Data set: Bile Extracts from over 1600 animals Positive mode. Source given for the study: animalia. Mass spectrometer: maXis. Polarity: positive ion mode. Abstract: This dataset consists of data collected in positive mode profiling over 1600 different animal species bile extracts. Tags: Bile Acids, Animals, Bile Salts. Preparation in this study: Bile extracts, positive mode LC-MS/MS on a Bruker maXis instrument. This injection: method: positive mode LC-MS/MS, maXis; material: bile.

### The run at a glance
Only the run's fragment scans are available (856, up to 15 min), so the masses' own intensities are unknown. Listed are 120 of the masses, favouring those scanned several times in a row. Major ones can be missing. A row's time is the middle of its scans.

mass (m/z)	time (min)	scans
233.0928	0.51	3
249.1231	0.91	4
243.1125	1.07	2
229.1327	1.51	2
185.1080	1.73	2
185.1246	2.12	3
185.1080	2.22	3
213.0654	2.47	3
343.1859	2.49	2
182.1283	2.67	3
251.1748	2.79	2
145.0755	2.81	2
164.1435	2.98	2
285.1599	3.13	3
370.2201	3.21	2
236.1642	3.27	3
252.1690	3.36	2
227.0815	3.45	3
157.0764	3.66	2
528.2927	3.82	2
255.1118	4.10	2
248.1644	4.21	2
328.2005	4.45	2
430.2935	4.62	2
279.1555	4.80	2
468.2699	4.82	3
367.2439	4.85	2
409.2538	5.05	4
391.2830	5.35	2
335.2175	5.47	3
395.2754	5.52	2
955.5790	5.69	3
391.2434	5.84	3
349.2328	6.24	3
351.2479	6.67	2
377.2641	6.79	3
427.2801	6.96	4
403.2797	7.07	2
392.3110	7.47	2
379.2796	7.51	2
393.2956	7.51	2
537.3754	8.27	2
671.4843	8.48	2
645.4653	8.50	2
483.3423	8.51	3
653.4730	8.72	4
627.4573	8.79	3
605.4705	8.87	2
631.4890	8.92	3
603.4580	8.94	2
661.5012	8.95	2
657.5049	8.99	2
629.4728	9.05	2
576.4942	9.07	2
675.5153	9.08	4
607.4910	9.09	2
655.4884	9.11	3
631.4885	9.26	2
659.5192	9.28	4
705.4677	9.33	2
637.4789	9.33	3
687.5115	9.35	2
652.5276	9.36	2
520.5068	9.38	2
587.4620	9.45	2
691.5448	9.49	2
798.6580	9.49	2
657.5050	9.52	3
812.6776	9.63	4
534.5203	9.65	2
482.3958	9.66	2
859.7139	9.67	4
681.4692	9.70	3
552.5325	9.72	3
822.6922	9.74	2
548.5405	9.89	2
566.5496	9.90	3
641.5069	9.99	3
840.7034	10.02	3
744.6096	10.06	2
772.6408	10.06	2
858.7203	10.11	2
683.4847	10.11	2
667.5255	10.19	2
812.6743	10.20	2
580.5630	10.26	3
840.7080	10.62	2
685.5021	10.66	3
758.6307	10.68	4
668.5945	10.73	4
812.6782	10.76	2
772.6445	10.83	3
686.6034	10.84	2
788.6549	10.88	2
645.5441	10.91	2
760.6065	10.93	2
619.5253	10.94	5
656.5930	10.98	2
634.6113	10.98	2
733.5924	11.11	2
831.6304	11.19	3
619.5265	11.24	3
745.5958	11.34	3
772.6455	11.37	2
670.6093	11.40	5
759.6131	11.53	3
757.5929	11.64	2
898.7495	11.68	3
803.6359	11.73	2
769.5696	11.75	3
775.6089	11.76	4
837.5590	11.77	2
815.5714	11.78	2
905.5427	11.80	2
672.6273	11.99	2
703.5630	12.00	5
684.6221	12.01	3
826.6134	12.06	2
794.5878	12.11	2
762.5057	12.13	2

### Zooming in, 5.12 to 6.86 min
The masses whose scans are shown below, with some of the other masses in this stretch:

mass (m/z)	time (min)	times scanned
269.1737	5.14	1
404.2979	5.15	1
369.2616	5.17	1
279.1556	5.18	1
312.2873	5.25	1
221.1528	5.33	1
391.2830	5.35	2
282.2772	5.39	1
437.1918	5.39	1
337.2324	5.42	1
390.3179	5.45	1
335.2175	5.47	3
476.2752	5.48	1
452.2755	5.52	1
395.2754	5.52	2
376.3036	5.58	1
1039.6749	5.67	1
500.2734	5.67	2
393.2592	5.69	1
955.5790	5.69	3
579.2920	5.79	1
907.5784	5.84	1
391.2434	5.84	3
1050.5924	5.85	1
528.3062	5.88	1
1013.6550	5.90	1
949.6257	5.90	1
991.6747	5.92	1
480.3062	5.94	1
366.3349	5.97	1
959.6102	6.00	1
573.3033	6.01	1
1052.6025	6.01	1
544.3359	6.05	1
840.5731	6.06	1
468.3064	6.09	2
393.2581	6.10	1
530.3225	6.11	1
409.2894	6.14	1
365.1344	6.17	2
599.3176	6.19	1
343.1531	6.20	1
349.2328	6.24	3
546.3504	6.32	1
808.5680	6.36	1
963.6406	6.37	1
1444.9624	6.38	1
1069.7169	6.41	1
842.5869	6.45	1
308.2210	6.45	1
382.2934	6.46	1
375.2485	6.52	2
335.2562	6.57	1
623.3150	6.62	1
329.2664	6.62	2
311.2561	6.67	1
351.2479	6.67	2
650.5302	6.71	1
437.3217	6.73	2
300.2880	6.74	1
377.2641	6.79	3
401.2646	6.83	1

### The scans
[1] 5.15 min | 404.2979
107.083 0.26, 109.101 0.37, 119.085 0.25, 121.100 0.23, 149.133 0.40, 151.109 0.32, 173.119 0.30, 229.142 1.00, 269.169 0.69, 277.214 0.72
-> The ion is C21H42NO6+.
Fragment ions:
- m/z 109.101 C8H13+
- m/z 119.085 C9H11+
- m/z 121.100 C9H13+
- m/z 149.133 C11H17+
- m/z 229.142 C12H21O4+ (C9H21NO2 lost)
- m/z 277.214 C18H29O2+

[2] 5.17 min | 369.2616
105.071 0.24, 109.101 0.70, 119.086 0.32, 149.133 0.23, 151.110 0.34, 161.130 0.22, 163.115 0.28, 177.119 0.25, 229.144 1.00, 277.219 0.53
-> Tentative composition C21H37O5+.
Fragment ions:
- m/z 105.071 C8H9+
- m/z 109.101 C8H13+
- m/z 119.086 C9H11+
- m/z 149.133 C11H17+
- m/z 151.110 C10H15O+
- m/z 229.144 C12H21O4+ (C9H16O lost)
- m/z 277.219 C18H29O2+ (C3H8O3 lost)
Ranked candidates for C21H36O5 [M+H]+:
- Beta-Cortol, CC12CCC(O)CC1CCC1C2C(O)CC2(C)C1CCC2(O)C(O)CO: 26%
- something else: 74%

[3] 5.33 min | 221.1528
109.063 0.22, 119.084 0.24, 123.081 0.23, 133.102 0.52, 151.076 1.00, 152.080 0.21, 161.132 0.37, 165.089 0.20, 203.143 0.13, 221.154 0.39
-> The ion is C14H21O2+.
Fragment ions:
- m/z 109.063 C7H9O+ (C7H12O lost)
- m/z 119.084 C9H11+ (C5H10O2 lost)
- m/z 123.081 C8H11O+ (C6H10O lost)
- m/z 133.102 C10H13+ (C4H8O2 lost)
- m/z 151.076 C9H11O2+ (C5H10 lost)
- m/z 161.132 C12H17+ (C2H4O2 lost)
- m/z 203.143 C14H19O+ (H2O lost)
- m/z 221.154 C14H21O2+ precursor

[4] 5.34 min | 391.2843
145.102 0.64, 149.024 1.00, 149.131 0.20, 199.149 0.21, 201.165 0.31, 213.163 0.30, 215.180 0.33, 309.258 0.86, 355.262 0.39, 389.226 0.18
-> Likely 12-Ketolithocholic acid, CC(CCC(=O)O)C1CCC2C3CCC4CC(O)CCC4(C)C3CC(=O)C12C or a close isomer (C24H38O4, [M+H]+). Likely class: Steroids and steroid derivatives.
Fragment ions:
- m/z 145.102 C11H13+
- m/z 149.024 C8H5O3+
- m/z 149.131 C11H17+
- m/z 199.149 C15H19+ (C9H20O4 lost)
- m/z 201.165 C15H21+ (C9H18O4 lost)
- m/z 213.163 C16H21+ (C8H18O4 lost)
- m/z 215.180 C16H23+ (C8H16O4 lost)
- m/z 309.258 C23H33+
- m/z 355.262 C24H35O2+ (2 H2O lost)
Ranked candidates for C24H38O4 [M+H]+:
- 12-Ketolithocholic acid, CC(CCC(=O)O)C1CCC2C3CCC4CC(O)CCC4(C)C3CC(=O)C12C: 27%
- 3beta-Hydroxy-11-oxo-5beta-cholan-24-oic Acid, CC(CCC(=O)O)C1CCC2C3CCC4CC(O)CCC4(C)C3C(=O)CC12C: 12%
- 3alpha,7beta-Dihydroxy-5beta-chol-22-en-24-oic Acid, CC(C=CC(=O)O)C1CCC2C3C(O)CC4CC(O)CCC4(C)C3CCC12C: 6%
- 7beta-Hydroxy-12-oxo-5beta-cholan-24-oic Acid, CC(CCC(=O)O)C1CCC2C3C(O)CC4CCCCC4(C)C3CC(=O)C12C: 5%
- something else: 50%

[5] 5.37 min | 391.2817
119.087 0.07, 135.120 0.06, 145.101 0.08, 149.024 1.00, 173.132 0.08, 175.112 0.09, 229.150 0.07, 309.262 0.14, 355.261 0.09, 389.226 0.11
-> Tentative composition C24H39O4+.
Fragment ions:
- m/z 119.087 C9H11+
- m/z 145.101 C11H13+
- m/z 149.024 C8H5O3+
- m/z 173.132 C13H17+
- m/z 175.112 C12H15O+
- m/z 355.261 C24H35O2+ (2 H2O lost)

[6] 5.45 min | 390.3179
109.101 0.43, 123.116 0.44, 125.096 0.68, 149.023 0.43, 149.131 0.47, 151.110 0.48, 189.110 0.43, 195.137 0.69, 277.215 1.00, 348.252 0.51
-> Formula candidates: C21H44NO5+ 0.31.

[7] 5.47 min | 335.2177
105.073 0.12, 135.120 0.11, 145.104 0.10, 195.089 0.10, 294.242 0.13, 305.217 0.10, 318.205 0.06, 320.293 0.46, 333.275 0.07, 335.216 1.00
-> No confident match or formula.

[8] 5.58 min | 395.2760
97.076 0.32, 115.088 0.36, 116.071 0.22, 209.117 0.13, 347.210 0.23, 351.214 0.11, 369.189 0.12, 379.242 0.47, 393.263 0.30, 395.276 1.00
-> Low-mass fragments fit 116.071 C5H10NO2+, 115.088 C5H11N2O+.

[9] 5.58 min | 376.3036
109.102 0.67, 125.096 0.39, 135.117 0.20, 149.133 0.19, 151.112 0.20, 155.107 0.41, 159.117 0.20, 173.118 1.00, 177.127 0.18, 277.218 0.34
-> C20H42NO5+; most likely C20H38O5 as [M+NH4]+. No structure assigned.
Fragment ions:
- m/z 109.102 C8H13+
- m/z 125.096 C8H13O+
- m/z 135.117 C10H15+
- m/z 149.133 C11H17+
- m/z 151.112 C10H15O+
- m/z 155.107 C9H15O2+
- m/z 159.117 C12H15+
- m/z 173.118 C9H17O3+
- m/z 177.127 C12H17O+
- m/z 277.218 C18H29O2+

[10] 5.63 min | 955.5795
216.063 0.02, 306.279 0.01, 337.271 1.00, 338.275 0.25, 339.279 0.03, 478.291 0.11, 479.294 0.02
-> Tentative composition C46H89N2O14P2+. Likely class: Glycerophospholipids.

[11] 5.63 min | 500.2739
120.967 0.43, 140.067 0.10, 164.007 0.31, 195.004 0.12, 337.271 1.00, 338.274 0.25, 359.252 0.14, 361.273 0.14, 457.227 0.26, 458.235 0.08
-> Probably LPE 18:2, C23H44NO7P, as [M+Na]+.
Fragment ions:
- m/z 120.967 C2H2O4P+
- m/z 140.067 C5H11NNaO2+
- m/z 164.007 C2H8NNaO4P+
- m/z 359.252 C21H36NaO3+ (C2H8NO4P lost)
- m/z 361.273 C21H38NaO3+ (C2H6NO4P lost)
- m/z 457.227 C21H39NaO7P+ (C2H5N lost)

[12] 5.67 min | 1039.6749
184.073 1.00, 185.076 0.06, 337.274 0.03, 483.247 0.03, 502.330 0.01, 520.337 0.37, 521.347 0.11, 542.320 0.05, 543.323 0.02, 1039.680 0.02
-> Tentative composition C52H101N2O14P2+. Likely class: Glycerophospholipids.

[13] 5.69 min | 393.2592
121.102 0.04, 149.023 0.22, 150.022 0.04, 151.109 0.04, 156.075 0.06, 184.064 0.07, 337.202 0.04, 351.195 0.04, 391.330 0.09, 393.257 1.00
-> Low-mass fragments fit 121.102 C9H13+.

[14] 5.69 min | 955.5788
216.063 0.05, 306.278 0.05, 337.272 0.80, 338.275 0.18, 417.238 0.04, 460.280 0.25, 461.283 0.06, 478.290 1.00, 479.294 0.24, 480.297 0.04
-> Tentative composition C46H89N2O14P2+. Likely class: Glycerophospholipids.
Fragment ions:
- m/z 306.278 C20H36NO+

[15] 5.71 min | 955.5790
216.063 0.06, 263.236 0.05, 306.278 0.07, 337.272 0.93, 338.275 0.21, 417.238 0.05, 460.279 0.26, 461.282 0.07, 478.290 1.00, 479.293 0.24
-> Tentative composition C46H89N2O14P2+. Likely class: Glycerophospholipids.
Fragment ions:
- m/z 263.236 C18H31O+
- m/z 306.278 C20H36NO+

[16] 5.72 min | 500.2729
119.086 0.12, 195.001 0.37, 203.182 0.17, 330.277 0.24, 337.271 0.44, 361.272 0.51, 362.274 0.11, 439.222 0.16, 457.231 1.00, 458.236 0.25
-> C23H44NNaO7P+; most likely C23H44NO7P as [M+Na]+. No structure assigned. Likely class: Glycerophospholipids.
Fragment ions:
- m/z 119.086 C9H11+
- m/z 195.001 C3H9NaO6P+
- m/z 361.272 C21H38NaO3+ (C2H6NO4P lost)
- m/z 439.222 C21H37NaO6P+ (C2H7NO lost)
- m/z 457.231 C21H39NaO7P+ (C2H5N lost)

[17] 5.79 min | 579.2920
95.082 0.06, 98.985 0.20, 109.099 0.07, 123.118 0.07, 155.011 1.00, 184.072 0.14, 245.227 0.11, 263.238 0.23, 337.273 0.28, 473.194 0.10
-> Tentative composition C27H48O11P+.
Fragment ions:
- m/z 98.985 H4O4P+
- m/z 109.099 C8H13+
- m/z 123.118 C9H15+
- m/z 245.227 C18H29+
- m/z 263.238 C18H31O+
- m/z 337.273 C21H37O3+

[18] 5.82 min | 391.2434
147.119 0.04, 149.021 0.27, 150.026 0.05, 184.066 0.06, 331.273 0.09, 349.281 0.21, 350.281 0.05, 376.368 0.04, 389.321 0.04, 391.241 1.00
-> No annotation.

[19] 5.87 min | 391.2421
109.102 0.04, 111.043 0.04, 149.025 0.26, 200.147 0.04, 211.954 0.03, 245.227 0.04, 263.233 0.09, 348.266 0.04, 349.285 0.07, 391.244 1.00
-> Low-mass fragments fit 109.102 C8H13+.

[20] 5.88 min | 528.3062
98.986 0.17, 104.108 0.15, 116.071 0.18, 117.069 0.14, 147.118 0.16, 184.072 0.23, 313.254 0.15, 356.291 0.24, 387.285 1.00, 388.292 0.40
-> Tentative composition C27H47NO7P+. Likely class: Glycerophospholipids.
Fragment ions:
- m/z 104.108 C5H14NO+
- m/z 116.071 C5H10NO2+
- m/z 117.069 C9H9+
- m/z 147.118 C11H15+
- m/z 184.072 C5H15NO4P+
- m/z 313.254 C22H33O+
- m/z 387.285 C25H39O3+ (C2H8NO4P lost)

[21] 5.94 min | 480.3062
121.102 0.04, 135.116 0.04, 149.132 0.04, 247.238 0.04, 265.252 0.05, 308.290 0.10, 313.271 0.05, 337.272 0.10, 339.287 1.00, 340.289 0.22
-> Lipid: LPE 18:1 (C23H46NO7P, [M+H]+). The chain is known only by its carbons and double bonds.
Fragment ions:
- m/z 121.102 C9H13+
- m/z 135.116 C10H15+
- m/z 149.132 C11H17+
- m/z 265.252 C18H33O+
- m/z 308.290 C20H38NO+ (C3H9O6P lost)
- m/z 313.271 C19H37O3+ (C4H10NO4P lost)
- m/z 337.272 C21H37O3+
- m/z 339.287 C21H39O3+ (C2H8NO4P lost)

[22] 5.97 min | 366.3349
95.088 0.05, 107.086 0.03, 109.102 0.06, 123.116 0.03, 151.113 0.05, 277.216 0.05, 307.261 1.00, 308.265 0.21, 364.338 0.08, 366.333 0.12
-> C23H44NO2+; most likely C23H44NO2 as [M]+. No structure assigned.
Fragment ions:
- m/z 109.102 C8H13+
- m/z 307.261 C20H35O2+ (C3H9N lost)
- m/z 366.333 C23H44NO2+ precursor

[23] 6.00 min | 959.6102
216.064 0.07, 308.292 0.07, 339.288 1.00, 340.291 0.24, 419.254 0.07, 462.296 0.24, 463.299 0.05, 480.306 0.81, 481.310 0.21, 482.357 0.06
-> Comes out with scan 21, and together they fit one molecule, C23H46NO7P, as [M+H]+ there and [2M+H]+ here. That would make the ion C46H93N2O14P2+.
Fragment ions:
- m/z 308.292 C20H38NO+

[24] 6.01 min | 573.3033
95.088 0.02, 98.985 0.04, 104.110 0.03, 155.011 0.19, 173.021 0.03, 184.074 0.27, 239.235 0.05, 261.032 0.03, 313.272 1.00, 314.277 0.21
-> Probably LPI 16:0, C25H49O12P, as [M+H]+.
Fragment ions:
- m/z 98.985 H4O4P+
- m/z 239.235 C16H31O+
- m/z 313.272 C19H37O3+

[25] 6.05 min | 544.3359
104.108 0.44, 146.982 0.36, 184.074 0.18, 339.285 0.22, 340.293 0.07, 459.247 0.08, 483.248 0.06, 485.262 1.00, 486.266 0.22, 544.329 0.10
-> C26H52NNaO7P+; most likely C26H52NO7P as [M+Na]+. No structure assigned. Likely class: Glycerophospholipids.
Fragment ions:
- m/z 104.108 C5H14NO+
- m/z 146.982 C2H5NaO4P+
- m/z 459.247 C21H41NaO7P+ (C5H11N lost)
- m/z 485.262 C23H43NaO7P+ (C3H9N lost)

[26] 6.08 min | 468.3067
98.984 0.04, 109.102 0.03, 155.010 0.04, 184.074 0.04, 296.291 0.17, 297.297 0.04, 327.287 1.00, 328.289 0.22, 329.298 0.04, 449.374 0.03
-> Level 3: LPE 17:0 | C22H46NO7P | [M+H]+. The spectrum gives chain length, not branching or attachment site.
Fragment ions:
- m/z 98.984 H4O4P+
- m/z 296.291 C19H38NO+ (C3H9O6P lost)
- m/z 327.287 C20H39O3+ (C2H8NO4P lost)

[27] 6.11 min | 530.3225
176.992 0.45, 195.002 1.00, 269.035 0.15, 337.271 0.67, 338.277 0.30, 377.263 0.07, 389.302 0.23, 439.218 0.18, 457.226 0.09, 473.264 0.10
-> The ion is C27H49NO7P+. A better scan would help confirm this.

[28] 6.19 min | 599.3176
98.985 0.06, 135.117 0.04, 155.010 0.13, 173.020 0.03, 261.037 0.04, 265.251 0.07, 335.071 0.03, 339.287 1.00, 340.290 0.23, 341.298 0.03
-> C27H52O12P+; most likely C27H51O12P as [M+H]+. No structure assigned. Likely class: Glycerophospholipids.
Fragment ions:
- m/z 98.985 H4O4P+
- m/z 155.010 C3H8O5P+
- m/z 265.251 C18H33O+
- m/z 339.287 C21H39O3+

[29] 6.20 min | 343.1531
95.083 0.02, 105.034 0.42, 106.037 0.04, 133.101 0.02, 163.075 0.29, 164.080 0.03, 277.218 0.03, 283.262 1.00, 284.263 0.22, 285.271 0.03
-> Tentative composition C20H23O5+. Much of the strong signal is not assigned to this ion.

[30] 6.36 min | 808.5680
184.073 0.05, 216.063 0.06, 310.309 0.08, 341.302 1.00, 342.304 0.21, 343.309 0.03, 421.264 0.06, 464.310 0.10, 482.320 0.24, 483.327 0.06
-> Tentatively the lipid PS 36:0;O (C42H82NO11P, [M+H]+).
Fragment ions:
- m/z 184.073 C5H15NO4P+
- m/z 310.309 C20H40NO+
- m/z 341.302 C21H41O3+
- m/z 464.310 C23H47NO6P+
- m/z 482.320 C23H49NO7P+
- m/z 483.327 C27H47O7+

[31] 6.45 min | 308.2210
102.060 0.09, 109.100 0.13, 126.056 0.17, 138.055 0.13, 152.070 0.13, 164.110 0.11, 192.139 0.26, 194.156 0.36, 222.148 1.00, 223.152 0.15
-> Tentative composition C18H30NO3+.
Fragment ions:
- m/z 109.100 C8H13+ (C10H17NO3 lost)
- m/z 126.056 C6H8NO2+ (C12H22O lost)
- m/z 138.055 C7H8NO2+ (C11H22O lost)
- m/z 152.070 C8H10NO2+ (C10H20O lost)
- m/z 192.139 C12H18NO+ (C6H12O2 lost)
- m/z 222.148 C13H20NO2+ (C5H10O lost)

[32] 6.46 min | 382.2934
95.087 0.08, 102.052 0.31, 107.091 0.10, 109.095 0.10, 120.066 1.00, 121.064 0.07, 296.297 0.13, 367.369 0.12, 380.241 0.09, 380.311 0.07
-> The ion is C22H40NO4+. Likely class: Carboxylic acids and derivatives.
Fragment ions:
- m/z 120.066 C4H10NO3+
- m/z 121.064 C8H9O+
- m/z 296.297 C19H38NO+ (C3H2O3 lost)

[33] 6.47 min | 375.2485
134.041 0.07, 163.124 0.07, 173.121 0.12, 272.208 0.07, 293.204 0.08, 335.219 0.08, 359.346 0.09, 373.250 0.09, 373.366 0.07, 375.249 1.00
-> Tentative composition C21H36NaO4+. Another ion of the same compound would help confirm this.

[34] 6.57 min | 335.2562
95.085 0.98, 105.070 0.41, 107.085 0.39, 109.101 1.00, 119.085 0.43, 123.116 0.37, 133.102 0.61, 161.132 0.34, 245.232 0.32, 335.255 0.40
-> Tentative composition C21H35O3+.
Fragment ions:
- m/z 95.085 C7H11+
- m/z 105.070 C8H9+
- m/z 107.085 C8H11+
- m/z 109.101 C8H13+
- m/z 119.085 C9H11+
- m/z 123.116 C9H15+
- m/z 133.102 C10H13+
- m/z 161.132 C12H17+ (C9H18O3 lost)
- m/z 335.255 C21H35O3+ precursor

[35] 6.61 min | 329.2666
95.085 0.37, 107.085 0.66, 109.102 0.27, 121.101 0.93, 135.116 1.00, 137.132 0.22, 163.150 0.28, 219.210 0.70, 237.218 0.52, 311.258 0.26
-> C19H37O4+; most likely C19H36O4 as [M+H]+. No structure assigned. Likely class: Glycerolipids.
Fragment ions:
- m/z 95.085 C7H11+
- m/z 107.085 C8H11+
- m/z 109.102 C8H13+
- m/z 121.101 C9H13+
- m/z 135.116 C10H15+
- m/z 137.132 C10H17+ (C9H20O4 lost)
- m/z 219.210 C16H27+
- m/z 237.218 C16H29O+ (C3H8O3 lost)
- m/z 311.258 C19H35O3+ (H2O lost)

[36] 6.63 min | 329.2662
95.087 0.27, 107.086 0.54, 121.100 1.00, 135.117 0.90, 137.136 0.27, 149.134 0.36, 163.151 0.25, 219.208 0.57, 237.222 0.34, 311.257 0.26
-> C19H37O4+; most likely C19H36O4 as [M+H]+. No structure assigned. Likely class: Glycerolipids.
Fragment ions:
- m/z 95.087 C7H11+
- m/z 107.086 C8H11+
- m/z 121.100 C9H13+
- m/z 135.117 C10H15+
- m/z 219.208 C16H27+
- m/z 237.222 C16H29O+ (C3H8O3 lost)
- m/z 311.257 C19H35O3+ (H2O lost)

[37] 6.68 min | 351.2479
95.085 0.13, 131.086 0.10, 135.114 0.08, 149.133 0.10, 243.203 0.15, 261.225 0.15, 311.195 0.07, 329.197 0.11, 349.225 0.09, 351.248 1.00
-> Comes out with scan 35, and the two masses fit one molecule, C19H36O4, as [M+H]+ there and [M+Na]+ here. So this ion is probably C19H36NaO4+.

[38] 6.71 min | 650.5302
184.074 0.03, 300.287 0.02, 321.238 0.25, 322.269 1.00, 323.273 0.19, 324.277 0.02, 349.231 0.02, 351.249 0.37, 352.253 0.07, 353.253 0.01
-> Formula candidates: C34H72N3O8+ 0.13.

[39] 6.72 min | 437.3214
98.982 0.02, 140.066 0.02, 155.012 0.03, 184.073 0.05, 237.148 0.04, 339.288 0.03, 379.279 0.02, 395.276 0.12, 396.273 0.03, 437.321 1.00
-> Mass differences fit C3H6 to 395.276.

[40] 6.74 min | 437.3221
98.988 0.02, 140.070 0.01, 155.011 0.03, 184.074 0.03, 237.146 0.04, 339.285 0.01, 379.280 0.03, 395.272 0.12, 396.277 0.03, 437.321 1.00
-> Mass differences fit C3H6 to 395.272.

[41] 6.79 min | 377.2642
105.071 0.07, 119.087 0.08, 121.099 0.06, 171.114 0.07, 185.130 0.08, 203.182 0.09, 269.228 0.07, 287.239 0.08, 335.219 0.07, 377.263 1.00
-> Tentative composition C21H38NaO4+. Another ion of the same compound would help confirm this.
Fragment ions:
- m/z 105.071 C8H9+
- m/z 119.087 C9H11+
- m/z 269.228 C20H29+
- m/z 287.239 C20H31O+
- m/z 335.219 C18H32NaO4+ (C3H6 lost)
- m/z 377.263 C21H38NaO4+ precursor

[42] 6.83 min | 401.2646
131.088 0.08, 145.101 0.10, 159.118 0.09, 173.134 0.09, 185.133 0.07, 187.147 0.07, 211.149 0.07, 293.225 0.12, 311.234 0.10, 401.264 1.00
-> The ion is C25H37O4+.
Fragment ions:
- m/z 145.101 C11H13+
- m/z 159.118 C12H15+
- m/z 173.134 C13H17+
- m/z 185.133 C14H17+
- m/z 187.147 C14H19+
- m/z 211.149 C16H19+ (C9H18O4 lost)
- m/z 293.225 C22H29+ (C3H8O4 lost)
- m/z 311.234 C22H31O+ (C3H6O3 lost)
- m/z 401.264 C25H37O4+ precursor

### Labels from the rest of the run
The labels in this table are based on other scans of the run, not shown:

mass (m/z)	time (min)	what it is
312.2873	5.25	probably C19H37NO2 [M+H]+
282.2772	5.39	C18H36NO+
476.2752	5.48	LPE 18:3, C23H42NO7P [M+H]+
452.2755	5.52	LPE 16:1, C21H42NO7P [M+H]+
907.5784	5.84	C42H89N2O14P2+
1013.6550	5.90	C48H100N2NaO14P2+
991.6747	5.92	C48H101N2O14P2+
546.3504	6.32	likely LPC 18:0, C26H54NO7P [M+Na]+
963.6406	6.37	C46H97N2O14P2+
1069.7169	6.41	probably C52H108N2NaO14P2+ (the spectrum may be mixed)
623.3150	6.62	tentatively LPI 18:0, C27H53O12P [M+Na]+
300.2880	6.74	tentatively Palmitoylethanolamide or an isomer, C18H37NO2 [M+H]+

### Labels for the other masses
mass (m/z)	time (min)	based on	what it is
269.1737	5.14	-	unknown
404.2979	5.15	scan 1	C21H42NO6+
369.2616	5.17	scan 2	tentatively C21H37O5+
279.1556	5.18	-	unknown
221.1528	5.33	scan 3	C14H21O2+
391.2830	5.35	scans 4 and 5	likely 12-Ketolithocholic acid or an isomer, C24H38O4 [M+H]+
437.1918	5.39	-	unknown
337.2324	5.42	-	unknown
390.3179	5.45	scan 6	unknown
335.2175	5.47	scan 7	unknown
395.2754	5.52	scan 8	unknown
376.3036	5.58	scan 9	probably C20H38O5 [M+NH4]+
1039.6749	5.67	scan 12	tentatively C52H101N2O14P2+
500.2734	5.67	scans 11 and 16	likely LPE 18:2, C23H44NO7P [M+Na]+
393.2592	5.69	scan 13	unknown
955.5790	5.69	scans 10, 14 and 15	tentatively C46H89N2O14P2+
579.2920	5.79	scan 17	tentatively C27H48O11P+
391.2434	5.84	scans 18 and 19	unknown
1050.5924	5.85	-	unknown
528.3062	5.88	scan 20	tentatively C27H47NO7P+
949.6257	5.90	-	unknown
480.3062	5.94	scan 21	LPE 18:1, C23H46NO7P [M+H]+
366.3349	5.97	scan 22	probably C23H44NO2 [M]+
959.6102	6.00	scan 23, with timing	probably [2M+H]+ of the molecule that gives 480.3062 (LPE 18:1)
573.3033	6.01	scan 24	likely LPI 16:0, C25H49O12P [M+H]+
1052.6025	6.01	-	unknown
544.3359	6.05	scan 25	probably C26H52NO7P [M+Na]+
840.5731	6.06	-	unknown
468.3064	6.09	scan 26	LPE 17:0, C22H46NO7P [M+H]+
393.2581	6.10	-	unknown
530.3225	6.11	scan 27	probably C27H49NO7P+
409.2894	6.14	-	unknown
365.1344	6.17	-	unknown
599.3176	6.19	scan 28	probably C27H51O12P [M+H]+
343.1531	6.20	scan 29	tentatively C20H23O5+ (the spectrum may be mixed)
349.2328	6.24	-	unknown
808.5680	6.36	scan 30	tentatively PS 36:0;O, C42H82NO11P [M+H]+
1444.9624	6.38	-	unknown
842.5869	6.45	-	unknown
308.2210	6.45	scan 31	tentatively C18H30NO3+
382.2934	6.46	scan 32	C22H40NO4+
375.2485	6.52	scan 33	tentatively C21H36NaO4+
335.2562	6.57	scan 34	tentatively C21H35O3+
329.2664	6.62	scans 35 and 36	probably C19H36O4 [M+H]+
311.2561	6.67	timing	probably [M+H-H2O]+ of the molecule that gives 329.2664 (C19H36O4)
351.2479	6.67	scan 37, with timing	probably [M+Na]+ of the molecule that gives 329.2664 (C19H36O4)
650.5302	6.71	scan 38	unknown
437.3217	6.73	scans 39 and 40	unknown
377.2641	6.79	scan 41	tentatively C21H38NaO4+
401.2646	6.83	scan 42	C25H37O4+

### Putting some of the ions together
- At 5.94 min, 2 masses probably come from one molecule, LPE 18:1 (C23H46NO7P): 480.3062 [M+H]+ and 959.6102 [2M+H]+.
- At 6.62 min, 3 masses probably come from one molecule, C19H36O4: 329.2664 [M+H]+, 351.2479 [M+Na]+ and 311.2561 [M+H-H2O]+.